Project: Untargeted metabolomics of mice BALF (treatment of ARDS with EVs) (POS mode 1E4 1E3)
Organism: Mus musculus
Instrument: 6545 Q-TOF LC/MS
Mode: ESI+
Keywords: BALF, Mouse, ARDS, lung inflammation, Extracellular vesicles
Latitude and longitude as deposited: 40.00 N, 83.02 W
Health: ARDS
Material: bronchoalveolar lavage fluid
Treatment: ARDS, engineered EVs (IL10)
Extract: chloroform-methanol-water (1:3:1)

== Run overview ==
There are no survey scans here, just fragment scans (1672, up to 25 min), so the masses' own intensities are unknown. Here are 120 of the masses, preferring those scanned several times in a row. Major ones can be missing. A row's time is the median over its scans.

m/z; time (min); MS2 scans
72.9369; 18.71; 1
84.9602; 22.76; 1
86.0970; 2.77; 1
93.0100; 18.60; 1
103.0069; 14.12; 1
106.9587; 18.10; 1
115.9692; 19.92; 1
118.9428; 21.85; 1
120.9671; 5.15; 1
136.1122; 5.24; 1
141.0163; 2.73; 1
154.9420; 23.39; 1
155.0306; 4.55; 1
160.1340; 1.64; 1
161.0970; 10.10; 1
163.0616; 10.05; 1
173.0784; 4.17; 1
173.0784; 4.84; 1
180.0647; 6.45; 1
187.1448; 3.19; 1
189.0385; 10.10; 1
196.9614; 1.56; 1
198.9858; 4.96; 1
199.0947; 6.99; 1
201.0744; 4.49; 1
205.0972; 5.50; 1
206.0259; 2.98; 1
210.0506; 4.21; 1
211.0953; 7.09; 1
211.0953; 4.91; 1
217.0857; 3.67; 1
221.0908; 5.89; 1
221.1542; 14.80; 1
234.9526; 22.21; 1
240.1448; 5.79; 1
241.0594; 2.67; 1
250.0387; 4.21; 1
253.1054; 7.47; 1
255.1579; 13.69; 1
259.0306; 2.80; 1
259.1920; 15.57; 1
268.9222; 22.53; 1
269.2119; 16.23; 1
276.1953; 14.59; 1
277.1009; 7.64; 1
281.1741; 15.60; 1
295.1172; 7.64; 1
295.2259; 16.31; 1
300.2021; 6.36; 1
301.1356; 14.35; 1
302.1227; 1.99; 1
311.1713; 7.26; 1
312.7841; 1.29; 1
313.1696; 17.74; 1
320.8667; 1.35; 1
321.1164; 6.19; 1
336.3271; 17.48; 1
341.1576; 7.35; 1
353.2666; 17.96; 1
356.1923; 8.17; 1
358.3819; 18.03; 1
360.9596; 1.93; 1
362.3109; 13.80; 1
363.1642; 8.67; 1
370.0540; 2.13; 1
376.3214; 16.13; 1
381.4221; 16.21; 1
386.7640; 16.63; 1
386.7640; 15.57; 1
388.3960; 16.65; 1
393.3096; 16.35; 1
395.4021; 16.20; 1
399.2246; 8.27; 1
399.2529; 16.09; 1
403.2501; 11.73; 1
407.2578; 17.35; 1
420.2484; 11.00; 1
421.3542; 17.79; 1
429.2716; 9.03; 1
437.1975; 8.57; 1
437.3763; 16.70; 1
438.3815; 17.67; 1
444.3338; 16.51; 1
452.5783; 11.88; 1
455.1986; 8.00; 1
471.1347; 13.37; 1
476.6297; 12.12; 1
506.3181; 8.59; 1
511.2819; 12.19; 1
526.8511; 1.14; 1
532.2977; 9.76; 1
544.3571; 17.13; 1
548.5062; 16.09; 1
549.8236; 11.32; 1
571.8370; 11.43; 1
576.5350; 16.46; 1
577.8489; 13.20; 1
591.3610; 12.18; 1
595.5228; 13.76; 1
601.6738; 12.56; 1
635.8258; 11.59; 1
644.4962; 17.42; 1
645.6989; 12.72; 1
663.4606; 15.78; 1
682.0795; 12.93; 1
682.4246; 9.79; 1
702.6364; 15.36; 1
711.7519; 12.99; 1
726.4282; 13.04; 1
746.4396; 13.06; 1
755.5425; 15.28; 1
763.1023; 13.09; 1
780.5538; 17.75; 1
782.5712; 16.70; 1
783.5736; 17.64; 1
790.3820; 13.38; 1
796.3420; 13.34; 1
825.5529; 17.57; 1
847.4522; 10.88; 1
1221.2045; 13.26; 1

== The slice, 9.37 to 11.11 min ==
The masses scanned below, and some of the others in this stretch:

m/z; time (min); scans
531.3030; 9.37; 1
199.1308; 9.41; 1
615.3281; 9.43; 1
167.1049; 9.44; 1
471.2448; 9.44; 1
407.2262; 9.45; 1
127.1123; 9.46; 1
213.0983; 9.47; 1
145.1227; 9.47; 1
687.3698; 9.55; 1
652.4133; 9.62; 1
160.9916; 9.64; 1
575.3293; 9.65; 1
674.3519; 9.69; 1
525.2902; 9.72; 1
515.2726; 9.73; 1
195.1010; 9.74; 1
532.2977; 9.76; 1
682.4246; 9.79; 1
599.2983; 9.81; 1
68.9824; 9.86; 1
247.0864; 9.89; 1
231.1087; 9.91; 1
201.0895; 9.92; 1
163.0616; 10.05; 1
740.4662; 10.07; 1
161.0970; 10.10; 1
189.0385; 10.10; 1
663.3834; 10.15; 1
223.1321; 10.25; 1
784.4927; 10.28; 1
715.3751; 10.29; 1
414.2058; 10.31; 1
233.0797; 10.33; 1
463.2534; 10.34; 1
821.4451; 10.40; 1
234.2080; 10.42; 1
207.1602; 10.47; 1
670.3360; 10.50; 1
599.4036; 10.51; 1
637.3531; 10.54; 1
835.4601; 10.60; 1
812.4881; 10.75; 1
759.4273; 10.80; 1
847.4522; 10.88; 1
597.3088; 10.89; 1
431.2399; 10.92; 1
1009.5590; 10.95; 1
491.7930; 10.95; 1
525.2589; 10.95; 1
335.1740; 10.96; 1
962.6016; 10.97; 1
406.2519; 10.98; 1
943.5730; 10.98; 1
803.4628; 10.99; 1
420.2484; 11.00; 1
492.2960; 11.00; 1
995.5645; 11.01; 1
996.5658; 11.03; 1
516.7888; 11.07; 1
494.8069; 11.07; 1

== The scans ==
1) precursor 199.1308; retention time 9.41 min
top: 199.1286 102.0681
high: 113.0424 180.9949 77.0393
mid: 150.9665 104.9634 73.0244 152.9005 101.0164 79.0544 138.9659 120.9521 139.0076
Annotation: No confident formula. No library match.

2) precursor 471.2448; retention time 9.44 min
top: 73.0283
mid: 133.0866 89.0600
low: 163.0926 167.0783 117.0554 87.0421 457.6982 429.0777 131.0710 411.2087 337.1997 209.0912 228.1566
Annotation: Likely formula C20H38O12 ([M+H]+, ion C20H39O12+).
Peaks:
  73.0283 C3H5O2+
  89.0600 C4H9O2+
  117.0554 C5H9O3+
  133.0866 C6H13O3+
Structure candidates for C20H38O12 [M+H]+, most likely first:
  0.50 O=C(O)CCOCCOCCOCCOCCOCCOCCOCCOCCC(=O)O
  0.08 COC(=O)COCCOCCOCCOCCOCCOCCOCCOCC(=O)OC
  0.04 COC(=O)COCCOCCOCCOCCOCCOCCOCCOCCC(=O)O
  0.38 none of these

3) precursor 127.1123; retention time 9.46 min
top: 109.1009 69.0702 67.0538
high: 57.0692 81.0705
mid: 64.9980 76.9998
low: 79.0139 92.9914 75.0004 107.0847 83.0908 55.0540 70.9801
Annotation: Likely formula C8H14O ([M+H]+, ion C8H15O+). Class: Organooxygen compounds.
Peaks:
  55.0540 C4H7+ loss of C4H8O
  57.0692 C4H9+ loss of C4H6O
  67.0538 C5H7+ loss of C3H8O
  69.0702 C5H9+ loss of C3H6O
  81.0705 C6H9+ loss of C2H6O
  109.1009 C8H13+ loss of H2O
Structure candidates for C8H14O [M+H]+, most likely first:
  0.19 sulcatone, CC(=O)CCC=C(C)C
  0.07 5-Octen-2-one, CCC=CCCC(C)=O
  0.04 3,3-dimethylcyclohexan-1-one, CC1(C)CCCC(=O)C1
  0.03 5-Methyl-5-hepten-2-one, CC=C(C)CCC(C)=O
  0.67 none of these

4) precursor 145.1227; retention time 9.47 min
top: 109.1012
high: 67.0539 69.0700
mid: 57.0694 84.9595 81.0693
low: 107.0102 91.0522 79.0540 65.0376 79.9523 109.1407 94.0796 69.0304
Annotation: Likely formula C8H16O2 ([M+H]+, ion C8H17O2+).
Peaks:
  57.0694 C4H9+ loss of C4H8O2
  67.0539 C5H7+
  69.0700 C5H9+ loss of C3H8O2
  81.0693 C6H9+
  109.1012 C8H13+ loss of 2 H2O

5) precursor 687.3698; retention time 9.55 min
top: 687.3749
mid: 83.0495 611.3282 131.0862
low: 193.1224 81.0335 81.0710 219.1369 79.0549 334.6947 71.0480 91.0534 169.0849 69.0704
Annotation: No confident formula. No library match.

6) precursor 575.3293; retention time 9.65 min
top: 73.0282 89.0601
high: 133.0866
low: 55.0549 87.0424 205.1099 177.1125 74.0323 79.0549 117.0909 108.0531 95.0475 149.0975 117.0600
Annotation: The ion is C25H51O14+. Class: Carboxylic acids and derivatives.
Peaks:
  55.0549 C4H7+
  73.0282 C3H5O2+
  79.0549 C6H7+
  89.0601 C4H9O2+
  117.0909 C6H13O2+
  133.0866 C6H13O3+
  177.1125 C8H17O4+

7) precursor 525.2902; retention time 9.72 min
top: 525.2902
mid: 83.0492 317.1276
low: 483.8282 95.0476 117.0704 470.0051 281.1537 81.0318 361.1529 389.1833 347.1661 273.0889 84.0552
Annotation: No confident formula. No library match.

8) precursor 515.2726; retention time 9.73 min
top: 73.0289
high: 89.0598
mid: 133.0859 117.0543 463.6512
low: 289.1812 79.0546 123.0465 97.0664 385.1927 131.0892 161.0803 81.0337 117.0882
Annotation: Likely formula C22H42O13 ([M+H]+, ion C22H43O13+). Class: Carboxylic acids and derivatives.
Peaks:
  73.0289 C3H5O2+
  79.0546 C6H7+
  81.0337 C5H5O+
  89.0598 C4H9O2+
  117.0543 C5H9O3+
  133.0859 C6H13O3+
  161.0803 C7H13O4+
Structure candidates for C22H42O13 [M+H]+, most likely first:
  0.45 O=C(O)CCOCCOCCOCCOCCOCCOCCOCCOCCOCCC(=O)O
  0.07 COC(=O)COCCOCCOCCOCCOCCOCCOCCOCCOCC(=O)OC
  0.06 COC(=O)COCCOCCOCCOCCOCCOCCOCCOCCOCCC(=O)O
  0.42 none of these

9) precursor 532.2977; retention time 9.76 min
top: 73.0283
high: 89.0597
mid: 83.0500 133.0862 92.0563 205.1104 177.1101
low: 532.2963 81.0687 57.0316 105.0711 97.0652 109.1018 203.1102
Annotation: Comes out with scan 8, and together they fit one molecule, C22H42O13, as [M+H]+ there and [M+NH4]+ here. That would make the ion C22H46NO13+.
Peaks:
  73.0283 C3H5O2+
  83.0500 C5H7O+
  89.0597 C4H9O2+
  97.0652 C6H9O+
  105.0711 C8H9+
  109.1018 C8H13+
  133.0862 C6H13O3+
  205.1104 C12H15NO2+•
  532.2963 C22H46NO13+ (precursor)
Structure candidates for C22H42O13 [M+NH4]+, most likely first:
  0.50 O=C(O)CCOCCOCCOCCOCCOCCOCCOCCOCCOCCC(=O)O
  0.50 none of these

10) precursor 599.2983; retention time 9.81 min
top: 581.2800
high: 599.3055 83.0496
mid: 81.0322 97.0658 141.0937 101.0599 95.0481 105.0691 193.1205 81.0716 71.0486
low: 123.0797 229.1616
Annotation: No confident formula. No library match.

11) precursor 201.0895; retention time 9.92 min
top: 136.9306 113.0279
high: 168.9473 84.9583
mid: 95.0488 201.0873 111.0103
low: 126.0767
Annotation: The ion is C11H14NaO2+. Another ion of the same compound would help confirm this. Much of the strong signal is not assigned to this ion.

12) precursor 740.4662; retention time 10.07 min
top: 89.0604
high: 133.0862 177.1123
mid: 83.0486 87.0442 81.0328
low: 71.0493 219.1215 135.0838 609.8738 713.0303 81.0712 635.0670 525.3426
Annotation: Likely HO-PEG16-OH, OCCOCCOCCOCCOCCOCCOCCOCCOCCOCCOCCOCCOCCOCCOCCOCCO (C32H66O17, [M+NH4]+).
Peaks:
  71.0493 C4H7O+
  81.0328 C5H5O+
  81.0712 C6H9+
  83.0486 C5H7O+
  87.0442 C4H7O2+
  89.0604 C4H9O2+ from *CCOCCO
  133.0862 C6H13O3+ from *CCOCCOCCO
  177.1123 C8H17O4+ from *CCOCCOCCOCCO
Structure candidates for C32H66O17 [M+NH4]+, most likely first:
  0.79 HO-PEG16-OH, OCCOCCOCCOCCOCCOCCOCCOCCOCCOCCOCCOCCOCCOCCOCCOCCO
  0.21 none of these

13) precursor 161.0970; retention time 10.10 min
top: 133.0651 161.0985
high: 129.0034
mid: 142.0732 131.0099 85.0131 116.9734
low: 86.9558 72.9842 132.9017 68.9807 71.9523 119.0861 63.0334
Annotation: Neutral losses: C2H4 to 133.0651. No confident formula. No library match.

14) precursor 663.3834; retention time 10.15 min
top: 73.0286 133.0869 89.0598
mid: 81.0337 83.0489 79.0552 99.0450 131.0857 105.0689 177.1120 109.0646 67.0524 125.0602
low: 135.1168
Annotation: No confident formula. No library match.

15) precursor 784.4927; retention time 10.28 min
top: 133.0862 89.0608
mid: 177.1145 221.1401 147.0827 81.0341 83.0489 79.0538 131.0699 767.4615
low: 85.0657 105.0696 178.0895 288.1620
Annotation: Tentative composition C34H74NO18+.
Peaks:
  79.0538 C6H7+
  81.0341 C5H5O+
  83.0489 C5H7O+
  85.0657 C5H9O+
  89.0608 C4H9O2+
  105.0696 C8H9+
  131.0699 C6H11O3+
  133.0862 C6H13O3+
  177.1145 C11H15NO+•
  221.1401 C10H21O5+
  288.1620 C17H22NO3+
  767.4615 C34H71O18+ loss of NH3

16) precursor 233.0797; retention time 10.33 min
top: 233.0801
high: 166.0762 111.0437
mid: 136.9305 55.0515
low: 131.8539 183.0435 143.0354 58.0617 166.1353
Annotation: The ion is C11H14NaO4+. Another ion of the same compound would help confirm this.

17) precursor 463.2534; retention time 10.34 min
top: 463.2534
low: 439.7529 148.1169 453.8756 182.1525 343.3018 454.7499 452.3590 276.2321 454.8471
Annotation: The ion is C20H40NaO10+. Another ion of the same compound would help confirm this.

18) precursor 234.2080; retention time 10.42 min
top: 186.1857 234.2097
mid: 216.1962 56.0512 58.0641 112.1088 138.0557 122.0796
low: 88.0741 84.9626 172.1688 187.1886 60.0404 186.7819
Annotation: Neutral losses: H2O to 216.1962. Ranked ion formulas (unconfirmed): C12H28NO3+ 0.77. If right, neutral C12H27NO3, [M+H]+. Under C12H28NO3+: assigned ions: 216.1962 C12H26NO2+, 186.1857 C11H24NO+, 172.1688 C10H22NO+, 58.0641 C3H8N+. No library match.

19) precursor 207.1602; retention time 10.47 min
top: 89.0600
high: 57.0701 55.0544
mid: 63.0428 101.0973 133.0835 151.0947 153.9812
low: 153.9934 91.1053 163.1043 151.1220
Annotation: Triethylene glycol monobutyl ether, CCCCOCCOCCOCCO; C10H22O4, [M+H]+. No standard was run. Class: Organooxygen compounds.
Peaks:
  55.0544 C4H7+
  57.0701 C4H9+ from *CCCC
  89.0600 C4H9O2+ from *CCOCCO
  101.0973 C6H13O+ from *CCOCCCC
Structure candidates for C10H22O4 [M+H]+, most likely first:
  0.90 Triethylene glycol monobutyl ether, CCCCOCCOCCOCCO
  0.10 none of these

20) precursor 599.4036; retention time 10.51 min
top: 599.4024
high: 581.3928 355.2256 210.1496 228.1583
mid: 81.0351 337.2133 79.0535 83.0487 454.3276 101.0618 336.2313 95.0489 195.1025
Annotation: Tentative composition C30H55N4O8+.
Peaks:
  79.0535 C6H7+
  83.0487 C5H7O+
  95.0489 C6H7O+
  195.1025 C11H15O3+
  210.1496 C12H20NO2+
  337.2133 C18H29N2O4+
  355.2256 C18H31N2O5+
  454.3276 C24H44N3O5+
  581.3928 C30H53N4O7+ loss of H2O
  599.4024 C30H55N4O8+ (precursor)
Structure candidates for C30H54N4O8 [M+H]+, most likely first:
  0.10 O=C(O)CCCCCNC(=O)CCCCCNC(=O)CCCCC(=O)NCCCCCC(=O)NCCCCCC(=O)O
  0.04 O=C(O)CCCCCNC(=O)CCCCCNC(=O)CCCCCNC(=O)CCCCCNC(=O)CCCCC(=O)O
  0.86 none of these

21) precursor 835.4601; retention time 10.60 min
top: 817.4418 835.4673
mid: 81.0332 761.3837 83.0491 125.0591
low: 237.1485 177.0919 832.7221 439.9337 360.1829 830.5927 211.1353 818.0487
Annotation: No confident formula. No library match.

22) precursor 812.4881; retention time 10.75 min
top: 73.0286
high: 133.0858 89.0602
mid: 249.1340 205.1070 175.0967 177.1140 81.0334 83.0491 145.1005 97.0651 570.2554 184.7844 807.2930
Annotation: No confident formula. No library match.

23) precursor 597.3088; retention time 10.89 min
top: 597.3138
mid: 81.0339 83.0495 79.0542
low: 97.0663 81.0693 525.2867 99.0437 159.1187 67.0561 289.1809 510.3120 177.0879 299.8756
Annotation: No confident formula. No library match.

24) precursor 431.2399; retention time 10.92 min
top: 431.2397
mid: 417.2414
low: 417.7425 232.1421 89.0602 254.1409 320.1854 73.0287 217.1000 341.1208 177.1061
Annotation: No confident formula. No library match.

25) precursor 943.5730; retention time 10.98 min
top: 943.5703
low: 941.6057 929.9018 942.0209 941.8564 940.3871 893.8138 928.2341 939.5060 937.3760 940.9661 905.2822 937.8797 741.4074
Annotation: Tentative composition C42H87O22+. A better scan would help confirm this.

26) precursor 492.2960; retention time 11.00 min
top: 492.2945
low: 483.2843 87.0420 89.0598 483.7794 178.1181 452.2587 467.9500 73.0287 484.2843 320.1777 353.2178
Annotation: No confident formula. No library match.

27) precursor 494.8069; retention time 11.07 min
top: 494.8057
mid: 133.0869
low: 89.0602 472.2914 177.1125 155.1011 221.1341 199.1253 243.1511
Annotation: No confident formula. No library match.

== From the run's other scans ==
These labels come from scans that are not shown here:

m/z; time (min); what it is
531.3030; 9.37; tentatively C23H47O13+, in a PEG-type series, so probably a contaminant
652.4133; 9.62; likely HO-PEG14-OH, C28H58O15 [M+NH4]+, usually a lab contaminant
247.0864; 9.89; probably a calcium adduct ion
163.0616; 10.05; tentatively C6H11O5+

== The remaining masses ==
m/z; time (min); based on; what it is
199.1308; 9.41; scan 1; unlabelled
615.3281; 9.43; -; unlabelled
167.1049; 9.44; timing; probably [M+Na]+ of the molecule that gives 145.1227 (C8H16O2)
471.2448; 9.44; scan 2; probably C20H38O12 [M+H]+
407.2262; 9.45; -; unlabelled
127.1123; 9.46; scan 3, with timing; probably [M+H-H2O]+ of the molecule that gives 145.1227 (C8H16O2)
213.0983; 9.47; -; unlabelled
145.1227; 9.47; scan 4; probably C8H16O2 [M+H]+
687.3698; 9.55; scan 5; unlabelled
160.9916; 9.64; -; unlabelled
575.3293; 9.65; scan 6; C25H51O14+, in a PEG-type series, so probably a contaminant
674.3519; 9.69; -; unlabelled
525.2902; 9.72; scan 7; unlabelled
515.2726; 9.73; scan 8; probably C22H42O13 [M+H]+
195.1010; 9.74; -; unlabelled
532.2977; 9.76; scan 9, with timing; probably [M+NH4]+ of the molecule that gives 515.2726 (C22H42O13)
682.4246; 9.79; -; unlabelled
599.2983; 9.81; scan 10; unlabelled
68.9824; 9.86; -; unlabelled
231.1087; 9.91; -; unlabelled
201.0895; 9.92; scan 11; probably C11H14NaO2+ (the spectrum may be mixed)
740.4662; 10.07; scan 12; likely HO-PEG16-OH, C32H66O17 [M+NH4]+, usually a lab contaminant
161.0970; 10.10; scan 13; unlabelled
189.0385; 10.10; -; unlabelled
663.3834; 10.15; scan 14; unlabelled
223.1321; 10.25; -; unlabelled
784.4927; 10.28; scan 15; tentatively C34H74NO18+
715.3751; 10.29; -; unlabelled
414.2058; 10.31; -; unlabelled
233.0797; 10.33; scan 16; probably C11H14NaO4+
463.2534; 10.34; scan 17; probably C20H40NaO10+
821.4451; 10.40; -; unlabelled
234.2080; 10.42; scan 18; unlabelled
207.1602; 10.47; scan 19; Triethylene glycol monobutyl ether, C10H22O4 [M+H]+, usually a lab contaminant
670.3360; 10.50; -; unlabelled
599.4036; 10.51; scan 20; tentatively C30H55N4O8+
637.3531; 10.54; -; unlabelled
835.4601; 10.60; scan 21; unlabelled
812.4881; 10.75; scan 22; unlabelled
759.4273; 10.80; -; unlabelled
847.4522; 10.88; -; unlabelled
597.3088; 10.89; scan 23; unlabelled
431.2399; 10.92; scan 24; unlabelled
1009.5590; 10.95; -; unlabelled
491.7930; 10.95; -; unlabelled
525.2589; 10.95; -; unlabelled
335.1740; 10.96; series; likely a PEG-type polymer or detergent, in a series with steps of C2H4O
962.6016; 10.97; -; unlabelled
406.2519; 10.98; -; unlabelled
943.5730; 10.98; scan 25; tentatively C42H87O22+
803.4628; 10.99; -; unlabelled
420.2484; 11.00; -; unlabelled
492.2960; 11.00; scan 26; unlabelled
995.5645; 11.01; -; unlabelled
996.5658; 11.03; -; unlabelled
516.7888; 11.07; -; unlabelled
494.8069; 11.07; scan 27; unlabelled

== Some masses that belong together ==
- At 9.47 min, 3 masses probably come from one molecule, C8H16O2: 145.1227 [M+H]+, 167.1049 [M+Na]+ and 127.1123 [M+H-H2O]+.
- At 9.73 min, 2 masses probably come from one molecule, C22H42O13: 515.2726 [M+H]+ and 532.2977 [M+NH4]+.